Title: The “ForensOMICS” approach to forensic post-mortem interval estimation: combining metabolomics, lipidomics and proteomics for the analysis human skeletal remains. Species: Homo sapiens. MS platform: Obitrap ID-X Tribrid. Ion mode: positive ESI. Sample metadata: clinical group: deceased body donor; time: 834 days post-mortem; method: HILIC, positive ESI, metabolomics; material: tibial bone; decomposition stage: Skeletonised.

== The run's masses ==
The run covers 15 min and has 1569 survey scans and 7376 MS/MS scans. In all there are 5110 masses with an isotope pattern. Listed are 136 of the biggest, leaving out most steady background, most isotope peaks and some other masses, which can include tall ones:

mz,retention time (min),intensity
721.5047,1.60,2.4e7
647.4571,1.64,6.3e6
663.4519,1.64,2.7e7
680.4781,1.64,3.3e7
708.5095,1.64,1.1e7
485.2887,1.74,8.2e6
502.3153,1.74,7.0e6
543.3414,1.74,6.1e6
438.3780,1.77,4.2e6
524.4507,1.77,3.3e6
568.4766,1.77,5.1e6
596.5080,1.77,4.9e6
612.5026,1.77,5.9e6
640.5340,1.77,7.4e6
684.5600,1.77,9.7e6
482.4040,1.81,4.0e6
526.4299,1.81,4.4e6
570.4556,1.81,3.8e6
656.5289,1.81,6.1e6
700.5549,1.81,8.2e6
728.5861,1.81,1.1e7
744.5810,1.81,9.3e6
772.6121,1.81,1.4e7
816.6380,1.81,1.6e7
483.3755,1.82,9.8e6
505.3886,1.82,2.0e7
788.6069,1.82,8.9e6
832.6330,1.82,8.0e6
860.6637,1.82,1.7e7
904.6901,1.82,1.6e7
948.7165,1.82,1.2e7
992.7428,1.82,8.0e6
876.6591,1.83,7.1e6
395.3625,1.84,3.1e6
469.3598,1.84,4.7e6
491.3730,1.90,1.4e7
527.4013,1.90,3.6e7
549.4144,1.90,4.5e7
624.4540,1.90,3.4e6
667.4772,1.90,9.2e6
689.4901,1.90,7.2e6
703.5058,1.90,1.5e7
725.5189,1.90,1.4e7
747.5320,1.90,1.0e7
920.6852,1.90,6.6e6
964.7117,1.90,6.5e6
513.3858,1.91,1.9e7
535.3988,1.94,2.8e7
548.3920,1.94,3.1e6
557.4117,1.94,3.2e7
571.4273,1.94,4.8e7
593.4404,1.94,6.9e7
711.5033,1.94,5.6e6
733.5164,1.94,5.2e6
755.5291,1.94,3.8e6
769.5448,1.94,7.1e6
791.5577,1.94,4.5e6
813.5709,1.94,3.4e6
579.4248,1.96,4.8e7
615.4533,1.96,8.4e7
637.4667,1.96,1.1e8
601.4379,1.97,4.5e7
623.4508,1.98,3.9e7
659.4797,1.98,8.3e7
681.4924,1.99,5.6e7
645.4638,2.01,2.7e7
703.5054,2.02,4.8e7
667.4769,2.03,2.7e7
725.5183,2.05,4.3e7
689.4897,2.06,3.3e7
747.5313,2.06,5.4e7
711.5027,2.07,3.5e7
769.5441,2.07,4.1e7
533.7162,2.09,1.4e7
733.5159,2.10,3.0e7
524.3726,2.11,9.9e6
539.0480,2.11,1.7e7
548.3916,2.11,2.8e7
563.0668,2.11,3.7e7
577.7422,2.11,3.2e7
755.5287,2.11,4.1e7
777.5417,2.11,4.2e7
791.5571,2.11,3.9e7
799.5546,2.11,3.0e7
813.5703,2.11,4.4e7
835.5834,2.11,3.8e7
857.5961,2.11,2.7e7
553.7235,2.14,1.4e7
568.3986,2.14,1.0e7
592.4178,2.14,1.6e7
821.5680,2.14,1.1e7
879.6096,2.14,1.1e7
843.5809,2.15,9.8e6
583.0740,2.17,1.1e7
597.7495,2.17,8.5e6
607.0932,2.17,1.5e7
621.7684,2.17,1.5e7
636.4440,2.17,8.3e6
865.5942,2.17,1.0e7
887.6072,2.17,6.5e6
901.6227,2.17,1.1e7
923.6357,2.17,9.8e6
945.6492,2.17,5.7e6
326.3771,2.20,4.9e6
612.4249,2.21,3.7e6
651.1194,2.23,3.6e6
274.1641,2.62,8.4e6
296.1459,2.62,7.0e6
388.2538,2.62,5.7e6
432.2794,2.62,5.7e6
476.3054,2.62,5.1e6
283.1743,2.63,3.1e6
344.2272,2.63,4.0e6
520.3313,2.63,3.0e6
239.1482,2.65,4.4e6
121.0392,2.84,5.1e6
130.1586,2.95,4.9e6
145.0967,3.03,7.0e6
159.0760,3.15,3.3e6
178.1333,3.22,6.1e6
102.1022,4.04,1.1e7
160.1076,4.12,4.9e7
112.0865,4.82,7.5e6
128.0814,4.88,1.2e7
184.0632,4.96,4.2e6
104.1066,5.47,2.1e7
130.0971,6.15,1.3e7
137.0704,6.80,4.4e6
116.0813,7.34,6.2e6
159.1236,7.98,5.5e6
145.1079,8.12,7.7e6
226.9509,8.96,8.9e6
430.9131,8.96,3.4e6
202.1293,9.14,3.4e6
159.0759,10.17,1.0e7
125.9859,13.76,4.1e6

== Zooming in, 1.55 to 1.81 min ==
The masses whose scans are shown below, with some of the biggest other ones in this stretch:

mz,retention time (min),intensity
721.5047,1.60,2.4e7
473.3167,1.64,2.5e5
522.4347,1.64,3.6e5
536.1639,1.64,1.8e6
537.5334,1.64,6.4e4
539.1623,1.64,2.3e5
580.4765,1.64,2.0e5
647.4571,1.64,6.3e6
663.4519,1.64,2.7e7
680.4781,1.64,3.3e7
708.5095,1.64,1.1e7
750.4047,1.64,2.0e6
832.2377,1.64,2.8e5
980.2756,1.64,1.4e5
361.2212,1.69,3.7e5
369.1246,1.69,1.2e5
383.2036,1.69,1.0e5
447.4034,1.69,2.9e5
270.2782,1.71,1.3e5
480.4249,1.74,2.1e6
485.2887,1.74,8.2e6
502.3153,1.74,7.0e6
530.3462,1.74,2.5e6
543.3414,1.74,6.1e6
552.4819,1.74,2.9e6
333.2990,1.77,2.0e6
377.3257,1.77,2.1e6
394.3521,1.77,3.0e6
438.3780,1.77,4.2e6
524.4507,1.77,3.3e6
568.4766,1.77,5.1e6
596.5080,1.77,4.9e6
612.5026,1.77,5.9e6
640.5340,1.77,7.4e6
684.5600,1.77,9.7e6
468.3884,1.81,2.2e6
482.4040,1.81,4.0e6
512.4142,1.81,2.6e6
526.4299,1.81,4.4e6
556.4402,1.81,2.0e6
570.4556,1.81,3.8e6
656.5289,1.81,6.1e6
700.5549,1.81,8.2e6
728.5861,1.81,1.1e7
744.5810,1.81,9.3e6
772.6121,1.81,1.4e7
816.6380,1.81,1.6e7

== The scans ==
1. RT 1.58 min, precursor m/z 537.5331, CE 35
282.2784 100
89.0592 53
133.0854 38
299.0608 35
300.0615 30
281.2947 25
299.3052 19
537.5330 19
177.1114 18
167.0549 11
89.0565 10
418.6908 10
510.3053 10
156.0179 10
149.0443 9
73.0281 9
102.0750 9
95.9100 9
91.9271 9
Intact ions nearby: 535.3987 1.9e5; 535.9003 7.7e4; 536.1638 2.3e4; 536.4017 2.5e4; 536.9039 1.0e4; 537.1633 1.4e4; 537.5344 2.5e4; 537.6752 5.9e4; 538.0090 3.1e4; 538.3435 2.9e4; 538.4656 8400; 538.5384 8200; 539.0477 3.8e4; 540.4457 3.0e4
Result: Ion formula probably C34H69N2O2+. Estimated probability 0.63. The spectrum may be mixed.
Annotated peaks: 537.5330 C34H69N2O2+ precursor; 299.3052 C18H39N2O+; 282.2784 C18H36NO+; 281.2947 C18H37N2+; 73.0281 C3H5O2+
Possible structures for C34H68N2O2 [M+H]+ (probability): 43% N-[2-(hexadecanoylamino)ethyl]hexadecanamide, CCCCCCCCCCCCCCCC(=O)NCCNC(=O)CCCCCCCCCCCCCCC; 57% not listed

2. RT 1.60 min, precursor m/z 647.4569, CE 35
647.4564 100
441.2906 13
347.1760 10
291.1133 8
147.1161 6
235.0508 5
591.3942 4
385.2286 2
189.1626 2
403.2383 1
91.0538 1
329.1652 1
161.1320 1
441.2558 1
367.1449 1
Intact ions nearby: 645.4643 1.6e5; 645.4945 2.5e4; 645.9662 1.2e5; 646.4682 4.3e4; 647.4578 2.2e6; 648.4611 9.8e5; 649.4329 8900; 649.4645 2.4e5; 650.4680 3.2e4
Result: [M+H]+ of C42H63O3P; best candidate, uncertain: Irgafos 168, CC(C)(C)c1ccc(OP(Oc2ccc(C(C)(C)C)cc2C(C)(C)C)Oc2ccc(C(C)(C)C)cc2C(C)(C)C)c(C(C)(C)C)c1. Estimated probability 0.62.
Annotated peaks: 647.4564 C42H64O3P+ precursor; 591.3942 C38H56O3P+ (C4H8 lost); 403.2383 C24H36O3P+; 367.1449 C22H24O3P+; 347.1760 C20H28O3P+; 291.1133 C16H20O3P+; 235.0508 C12H12O3P+; 189.1626 C14H21+; 161.1320 C12H17+; 147.1161 C11H15+; 91.0538 C7H7+
Possible structures for C42H63O3P [M+H]+ (probability): 62% Irgafos 168, CC(C)(C)c1ccc(OP(Oc2ccc(C(C)(C)C)cc2C(C)(C)C)Oc2ccc(C(C)(C)C)cc2C(C)(C)C)c(C(C)(C)C)c1; 4% tris(3,5-ditert-butylphenyl) phosphite, CC(C)(C)c1cc(OP(Oc2cc(C(C)(C)C)cc(C(C)(C)C)c2)Oc2cc(C(C)(C)C)cc(C(C)(C)C)c2)cc(C(C)(C)C)c1; 34% not listed

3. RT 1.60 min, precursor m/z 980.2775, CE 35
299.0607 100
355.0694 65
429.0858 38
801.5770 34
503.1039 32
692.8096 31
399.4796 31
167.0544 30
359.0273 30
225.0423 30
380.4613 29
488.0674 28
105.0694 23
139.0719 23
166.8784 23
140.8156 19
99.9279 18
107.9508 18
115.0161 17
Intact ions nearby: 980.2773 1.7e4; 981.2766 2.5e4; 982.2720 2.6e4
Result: Likely siloxane background ion. This scan alone may not settle the call. Estimated probability 0.93.

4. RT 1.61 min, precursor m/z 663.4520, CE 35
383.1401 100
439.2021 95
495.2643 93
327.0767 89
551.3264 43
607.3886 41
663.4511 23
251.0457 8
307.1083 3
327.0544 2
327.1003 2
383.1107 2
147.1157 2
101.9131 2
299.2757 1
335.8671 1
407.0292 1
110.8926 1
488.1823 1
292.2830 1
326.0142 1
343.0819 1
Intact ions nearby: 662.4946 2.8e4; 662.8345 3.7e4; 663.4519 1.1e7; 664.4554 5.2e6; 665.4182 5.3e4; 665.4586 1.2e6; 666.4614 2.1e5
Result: Ion formula C42H64O4P+; adduct and structure open. Estimated probability 1.00.
Annotated peaks: 663.4511 C42H64O4P+ precursor; 607.3886 C38H56O4P+ (C4H8 lost); 551.3264 C34H48O4P+; 495.2643 C30H40O4P+; 439.2021 C26H32O4P+; 383.1401 C22H24O4P+; 327.0767 C18H16O4P+; 251.0457 C12H12O4P+

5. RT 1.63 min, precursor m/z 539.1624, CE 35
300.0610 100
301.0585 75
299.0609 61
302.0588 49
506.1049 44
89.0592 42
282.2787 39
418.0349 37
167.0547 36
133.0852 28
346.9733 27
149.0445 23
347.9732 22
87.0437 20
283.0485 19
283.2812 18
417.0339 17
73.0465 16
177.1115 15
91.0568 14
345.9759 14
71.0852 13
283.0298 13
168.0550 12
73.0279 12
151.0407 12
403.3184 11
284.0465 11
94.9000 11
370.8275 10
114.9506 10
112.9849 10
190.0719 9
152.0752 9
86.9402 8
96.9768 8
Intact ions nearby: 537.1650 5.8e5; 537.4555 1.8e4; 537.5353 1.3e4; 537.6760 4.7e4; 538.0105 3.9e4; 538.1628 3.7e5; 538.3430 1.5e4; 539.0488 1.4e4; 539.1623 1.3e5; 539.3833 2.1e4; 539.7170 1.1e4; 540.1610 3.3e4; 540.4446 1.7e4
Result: Formula: undetermined. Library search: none.

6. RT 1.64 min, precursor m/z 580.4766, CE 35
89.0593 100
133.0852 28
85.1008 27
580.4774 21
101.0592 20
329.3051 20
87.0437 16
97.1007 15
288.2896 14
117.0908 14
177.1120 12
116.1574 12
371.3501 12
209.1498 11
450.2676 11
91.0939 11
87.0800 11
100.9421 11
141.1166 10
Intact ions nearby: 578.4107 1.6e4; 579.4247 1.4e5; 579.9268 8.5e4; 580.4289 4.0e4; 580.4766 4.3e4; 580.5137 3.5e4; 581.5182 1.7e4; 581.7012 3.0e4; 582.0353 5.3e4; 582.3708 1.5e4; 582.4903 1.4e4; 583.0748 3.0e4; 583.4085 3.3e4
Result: Ion formula C31H66NO8+; adduct and structure open. Estimated probability 0.91.
Annotated peaks: 580.4774 C31H66NO8+ precursor; 371.3501 C23H47O3+; 117.0908 C6H13O2+; 101.0592 C5H9O2+; 97.1007 C7H13+; 87.0800 C5H11O+; 87.0437 C4H7O2+; 85.1008 C6H13+

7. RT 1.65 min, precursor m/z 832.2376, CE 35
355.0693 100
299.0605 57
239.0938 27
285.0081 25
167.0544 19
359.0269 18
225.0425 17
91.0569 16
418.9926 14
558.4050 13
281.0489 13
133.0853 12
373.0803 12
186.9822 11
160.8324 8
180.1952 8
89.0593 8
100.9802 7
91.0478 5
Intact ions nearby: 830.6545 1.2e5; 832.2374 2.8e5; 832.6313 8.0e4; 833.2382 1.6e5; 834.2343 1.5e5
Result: Formula: undetermined. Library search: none.

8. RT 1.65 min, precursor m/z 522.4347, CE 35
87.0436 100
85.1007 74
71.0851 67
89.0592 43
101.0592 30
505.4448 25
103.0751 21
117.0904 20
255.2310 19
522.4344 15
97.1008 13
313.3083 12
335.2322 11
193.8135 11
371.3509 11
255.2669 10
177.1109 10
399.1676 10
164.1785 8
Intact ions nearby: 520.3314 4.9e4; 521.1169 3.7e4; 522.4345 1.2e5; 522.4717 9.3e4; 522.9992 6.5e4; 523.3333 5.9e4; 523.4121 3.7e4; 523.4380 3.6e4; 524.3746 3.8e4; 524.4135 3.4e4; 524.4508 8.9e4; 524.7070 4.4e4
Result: Formula candidates: C28H60NO7+, score 0.91. The first would be C28H56O7 as [M+NH4]+. If C28H60NO7+: assigned product ions: 371.3509 C23H47O3+, 313.3083 C20H41O2+, 255.2669 C17H35O+, 255.2310 C16H31O2+, 117.0904 C6H13O2+, 103.0751 C5H11O2+, 101.0592 C5H9O2+, 97.1008 C7H13+, 87.0436 C4H7O2+, 85.1007 C6H13+, 71.0851 C5H11+. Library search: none. The spectrum may be mixed.

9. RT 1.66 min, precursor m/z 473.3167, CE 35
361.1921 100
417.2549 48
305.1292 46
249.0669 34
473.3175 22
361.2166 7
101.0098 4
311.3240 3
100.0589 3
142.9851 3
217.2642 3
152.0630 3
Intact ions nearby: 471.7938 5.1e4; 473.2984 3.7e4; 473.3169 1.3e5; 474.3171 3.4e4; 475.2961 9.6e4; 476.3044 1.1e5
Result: Ion C29H46O3P+, likely [M+H]+ of C29H45O3P; structure open. Estimated probability 0.91.
Annotated peaks: 473.3175 C29H46O3P+ precursor; 361.1921 C21H30O3P+; 305.1292 C17H22O3P+; 249.0669 C13H14O3P+
Possible structures for C29H45O3P [M+H]+ (probability): 25% CC(C)(C)c1ccc(OP(C)(=O)Oc2ccc(C(C)(C)C)cc2C(C)(C)C)c(C(C)(C)C)c1; 14% bis(2,4-ditert-butylphenyl) methyl phosphite, COP(Oc1ccc(C(C)(C)C)cc1C(C)(C)C)Oc1ccc(C(C)(C)C)cc1C(C)(C)C; 11% Cc1cc(C(C)(C)C)c(OP(O)Oc2ccc(C(C)(C)C)cc2C(C)(C)C)c(C(C)(C)C)c1; 50% not listed

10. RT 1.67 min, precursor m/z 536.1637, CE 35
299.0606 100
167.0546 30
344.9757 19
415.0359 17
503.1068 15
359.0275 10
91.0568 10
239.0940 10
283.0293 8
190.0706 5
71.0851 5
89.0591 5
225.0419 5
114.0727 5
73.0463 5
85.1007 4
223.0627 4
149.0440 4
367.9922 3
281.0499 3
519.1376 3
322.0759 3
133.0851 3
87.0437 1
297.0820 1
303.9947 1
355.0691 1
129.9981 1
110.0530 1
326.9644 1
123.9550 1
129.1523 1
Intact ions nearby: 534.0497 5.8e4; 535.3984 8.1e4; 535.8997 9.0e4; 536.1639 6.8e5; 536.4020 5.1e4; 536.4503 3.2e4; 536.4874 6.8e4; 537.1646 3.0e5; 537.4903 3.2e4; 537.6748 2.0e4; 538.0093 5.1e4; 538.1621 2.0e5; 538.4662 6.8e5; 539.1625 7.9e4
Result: Likely siloxane background ion. Estimated probability 0.95.

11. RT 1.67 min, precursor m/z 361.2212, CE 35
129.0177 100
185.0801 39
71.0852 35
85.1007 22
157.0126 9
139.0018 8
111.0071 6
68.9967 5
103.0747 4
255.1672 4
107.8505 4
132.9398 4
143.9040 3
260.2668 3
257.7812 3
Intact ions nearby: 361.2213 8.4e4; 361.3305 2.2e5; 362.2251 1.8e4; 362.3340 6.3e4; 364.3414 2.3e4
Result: [M+H]+ of C18H32O7; best candidate, uncertain: Tributyl citrate, CCCCOC(=O)CC(O)(CC(=O)OCCCC)C(=O)OCCCC. Estimated probability 0.56. Class: Carboxylic acids and derivatives. The spectrum may be mixed.
Annotated peaks: 185.0801 C9H13O4+; 157.0126 C6H5O5+; 129.0177 C5H5O4+; 111.0071 C5H3O3+; 103.0747 C5H11O2+; 85.1007 C6H13+; 71.0852 C5H11+; 68.9967 C3HO2+
Possible structures for C18H32O7 [M+H]+ (probability): 56% Tributyl citrate, CCCCOC(=O)CC(O)(CC(=O)OCCCC)C(=O)OCCCC; 17% CCCCCCCCOC(=O)CC(O)(CC(=O)OCCCC)C(=O)O; 7% 2-(2-dodecoxy-2-oxoethyl)-2-hydroxybutanedioic acid, CCCCCCCCCCCCOC(=O)CC(O)(CC(=O)O)C(=O)O; 6% tris(2-methylpropyl) 2-hydroxypropane-1,2,3-tricarboxylate, CC(C)COC(=O)CC(O)(CC(=O)OCC(C)C)C(=O)OCC(C)C; 14% not listed

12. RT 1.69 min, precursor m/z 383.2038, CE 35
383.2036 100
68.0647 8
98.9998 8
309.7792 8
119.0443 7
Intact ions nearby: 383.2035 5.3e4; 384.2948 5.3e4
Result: Elutes with scan 11, and together they fit one molecule, C18H32O7, as [M+H]+ there and [M+Na]+ here. The ion is then C18H32NaO7+.

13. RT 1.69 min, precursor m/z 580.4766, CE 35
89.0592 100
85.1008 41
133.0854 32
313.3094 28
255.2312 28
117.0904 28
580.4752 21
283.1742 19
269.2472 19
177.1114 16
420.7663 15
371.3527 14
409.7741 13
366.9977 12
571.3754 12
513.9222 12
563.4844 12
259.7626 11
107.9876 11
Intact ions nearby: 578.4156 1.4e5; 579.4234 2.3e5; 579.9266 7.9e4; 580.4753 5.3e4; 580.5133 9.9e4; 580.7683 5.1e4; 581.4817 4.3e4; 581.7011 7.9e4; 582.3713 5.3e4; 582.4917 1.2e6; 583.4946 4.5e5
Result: Formula: undetermined. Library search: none. The spectrum may be mixed.

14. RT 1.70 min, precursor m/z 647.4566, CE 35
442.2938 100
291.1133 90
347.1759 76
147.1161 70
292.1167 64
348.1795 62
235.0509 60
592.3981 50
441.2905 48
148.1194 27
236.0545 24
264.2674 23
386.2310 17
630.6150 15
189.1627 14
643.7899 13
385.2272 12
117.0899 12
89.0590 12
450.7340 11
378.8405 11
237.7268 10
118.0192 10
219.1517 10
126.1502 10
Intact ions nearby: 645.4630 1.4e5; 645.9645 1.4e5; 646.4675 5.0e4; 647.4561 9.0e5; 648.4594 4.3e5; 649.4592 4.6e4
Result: Ion formula probably C42H64O3P+.

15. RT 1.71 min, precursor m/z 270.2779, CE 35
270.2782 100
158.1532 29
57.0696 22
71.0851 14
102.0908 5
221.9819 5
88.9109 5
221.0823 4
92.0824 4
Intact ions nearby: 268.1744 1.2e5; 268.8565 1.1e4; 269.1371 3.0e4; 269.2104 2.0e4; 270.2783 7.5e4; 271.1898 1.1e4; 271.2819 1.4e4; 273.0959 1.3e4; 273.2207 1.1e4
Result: Ion C17H36NO+, likely [M+H]+ of C17H35NO; structure open. Estimated probability 0.95.
Annotated peaks: 270.2782 C17H36NO+ precursor; 158.1532 C9H20NO+; 102.0908 C5H12NO+; 71.0851 C5H11+; 57.0696 C4H9+
Possible structures for C17H35NO [M+H]+ (probability): 28% N,N-bis(2-ethylhexyl)formamide, CCCCC(CC)CN(C=O)CC(CC)CCCC; 6% N,N-dioctylformamide, CCCCCCCCN(C=O)CCCCCCCC; 4% N-octylnonanamide, CCCCCCCCNC(=O)CCCCCCCC; 62% not listed

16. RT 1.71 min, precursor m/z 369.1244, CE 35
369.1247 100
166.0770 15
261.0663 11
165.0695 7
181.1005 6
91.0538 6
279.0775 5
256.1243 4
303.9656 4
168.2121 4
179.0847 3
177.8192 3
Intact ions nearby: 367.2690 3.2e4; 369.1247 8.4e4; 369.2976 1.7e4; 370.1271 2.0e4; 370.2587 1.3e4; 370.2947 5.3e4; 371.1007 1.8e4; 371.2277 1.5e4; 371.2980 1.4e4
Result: Ion C21H22O4P+, likely [M+H]+ of C21H21O4P; structure open. Estimated probability 0.98. Class: Organic phosphoric acids and derivatives.
Annotated peaks: 369.1247 C21H22O4P+ precursor; 279.0775 C14H16O4P+ (C7H6 lost); 261.0663 C14H14O3P+; 256.1243 C20H16+•; 181.1005 C14H13+; 179.0847 C14H11+; 166.0770 C13H10+•; 165.0695 C13H9+; 91.0538 C7H7+

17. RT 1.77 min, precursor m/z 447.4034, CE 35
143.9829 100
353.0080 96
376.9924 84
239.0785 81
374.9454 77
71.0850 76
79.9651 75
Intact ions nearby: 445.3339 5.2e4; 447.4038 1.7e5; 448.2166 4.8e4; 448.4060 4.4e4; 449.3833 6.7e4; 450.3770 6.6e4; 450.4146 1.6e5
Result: Ion formula probably C26H55O5+. This scan alone may not settle the call. Much of the strong signal is not assigned to this ion.

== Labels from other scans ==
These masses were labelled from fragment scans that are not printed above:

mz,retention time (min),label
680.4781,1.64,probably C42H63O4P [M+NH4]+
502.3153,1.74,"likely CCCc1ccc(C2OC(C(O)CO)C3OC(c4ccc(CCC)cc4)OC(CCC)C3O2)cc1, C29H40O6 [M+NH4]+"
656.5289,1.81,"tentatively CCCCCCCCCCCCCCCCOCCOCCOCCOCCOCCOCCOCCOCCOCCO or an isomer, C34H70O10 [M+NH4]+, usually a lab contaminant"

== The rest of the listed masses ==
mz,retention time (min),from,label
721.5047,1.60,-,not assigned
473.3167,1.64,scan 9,probably C29H45O3P [M+H]+
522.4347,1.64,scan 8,not assigned
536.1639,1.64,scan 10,probably a siloxane background ion
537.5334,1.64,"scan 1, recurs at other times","tentatively C34H69N2O2+ (the spectrum may be mixed) (perhaps background, or a peak's tail)"
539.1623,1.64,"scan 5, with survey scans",probably an isotope peak of 536.1639
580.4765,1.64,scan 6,"C31H66NO8+, in a PEG-type series, so probably a contaminant"
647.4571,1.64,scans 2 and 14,"tentatively Irgafos 168, C42H63O3P [M+H]+, usually a lab contaminant"
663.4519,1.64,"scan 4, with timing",probably [M+H]+ of the molecule that gives 680.4781 (C42H63O4P)
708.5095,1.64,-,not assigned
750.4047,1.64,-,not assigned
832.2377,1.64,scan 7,not assigned
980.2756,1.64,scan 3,probably a siloxane background ion
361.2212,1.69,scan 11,"tentatively Tributyl citrate, C18H32O7 [M+H]+ (the spectrum may be mixed), usually a lab contaminant"
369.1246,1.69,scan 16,probably C21H21O4P [M+H]+
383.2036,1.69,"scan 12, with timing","probably [M+Na]+ of the molecule that gives 361.2212 (tentatively Tributyl citrate), usually a lab contaminant"
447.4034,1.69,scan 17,tentatively C26H55O5+ (the spectrum may be mixed)
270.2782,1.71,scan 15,probably C17H35NO [M+H]+
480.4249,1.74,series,"probably a PEG-type polymer or detergent, in a series 44.026 Da apart in neutral mass"
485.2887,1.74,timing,probably [M+H]+ of the molecule that gives 502.3153 (C29H40O6)
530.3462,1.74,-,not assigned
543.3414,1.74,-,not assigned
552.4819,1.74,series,"probably a PEG-type polymer or detergent, in a series 44.026 Da apart in neutral mass"
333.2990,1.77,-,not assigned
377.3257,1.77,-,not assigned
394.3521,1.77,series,"probably a PEG-type polymer or detergent, in a series 44.026 Da apart in neutral mass"
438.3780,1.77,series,"probably a PEG-type polymer or detergent, in a series 44.026 Da apart in neutral mass"
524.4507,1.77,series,"probably a PEG-type polymer or detergent, in a series 44.026 Da apart in neutral mass"
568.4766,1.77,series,"probably a PEG-type polymer or detergent, in a series 44.026 Da apart in neutral mass"
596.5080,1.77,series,"probably a PEG-type polymer or detergent, in a series 44.026 Da apart in neutral mass"
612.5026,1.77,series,"probably a PEG-type polymer or detergent, in a series 44.026 Da apart in neutral mass"
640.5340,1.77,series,"probably a PEG-type polymer or detergent, in a series 44.026 Da apart in neutral mass"
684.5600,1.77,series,"probably a PEG-type polymer or detergent, in a series 44.026 Da apart in neutral mass"
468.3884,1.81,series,"probably a PEG-type polymer or detergent, in a series 44.026 Da apart in neutral mass"
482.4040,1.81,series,"probably a PEG-type polymer or detergent, in a series 44.026 Da apart in neutral mass"
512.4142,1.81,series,"probably a PEG-type polymer or detergent, in a series 44.026 Da apart in neutral mass"
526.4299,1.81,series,"probably a PEG-type polymer or detergent, in a series 44.026 Da apart in neutral mass"
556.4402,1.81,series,"probably a PEG-type polymer or detergent, in a series 44.026 Da apart in neutral mass"
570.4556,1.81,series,"probably a PEG-type polymer or detergent, in a series 44.026 Da apart in neutral mass"
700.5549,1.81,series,"probably a PEG-type polymer or detergent, in a series 44.026 Da apart in neutral mass"
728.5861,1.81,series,"probably a PEG-type polymer or detergent, in a series 44.026 Da apart in neutral mass"
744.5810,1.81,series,"probably a PEG-type polymer or detergent, in a series 44.026 Da apart in neutral mass"
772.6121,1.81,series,"probably a PEG-type polymer or detergent, in a series 44.026 Da apart in neutral mass"
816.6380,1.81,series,"probably a PEG-type polymer or detergent, in a series 44.026 Da apart in neutral mass"

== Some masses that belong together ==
- At 1.64 min, 2 masses probably come from one molecule, C42H63O4P: 680.4781 [M+NH4]+ and 663.4519 [M+H]+.
- At 1.69 min, 2 masses probably come from one molecule, tentatively Tributyl citrate (C18H32O7), usually a lab contaminant: 361.2212 [M+H]+ and 383.2036 [M+Na]+.
- At 1.74 min, 2 masses probably come from one molecule, likely CCCc1ccc(C2OC(C(O)CO)C3OC(c4ccc(CCC)cc4)OC(CCC)C3O2)cc1 (C29H40O6): 502.3153 [M+NH4]+ and 485.2887 [M+H]+.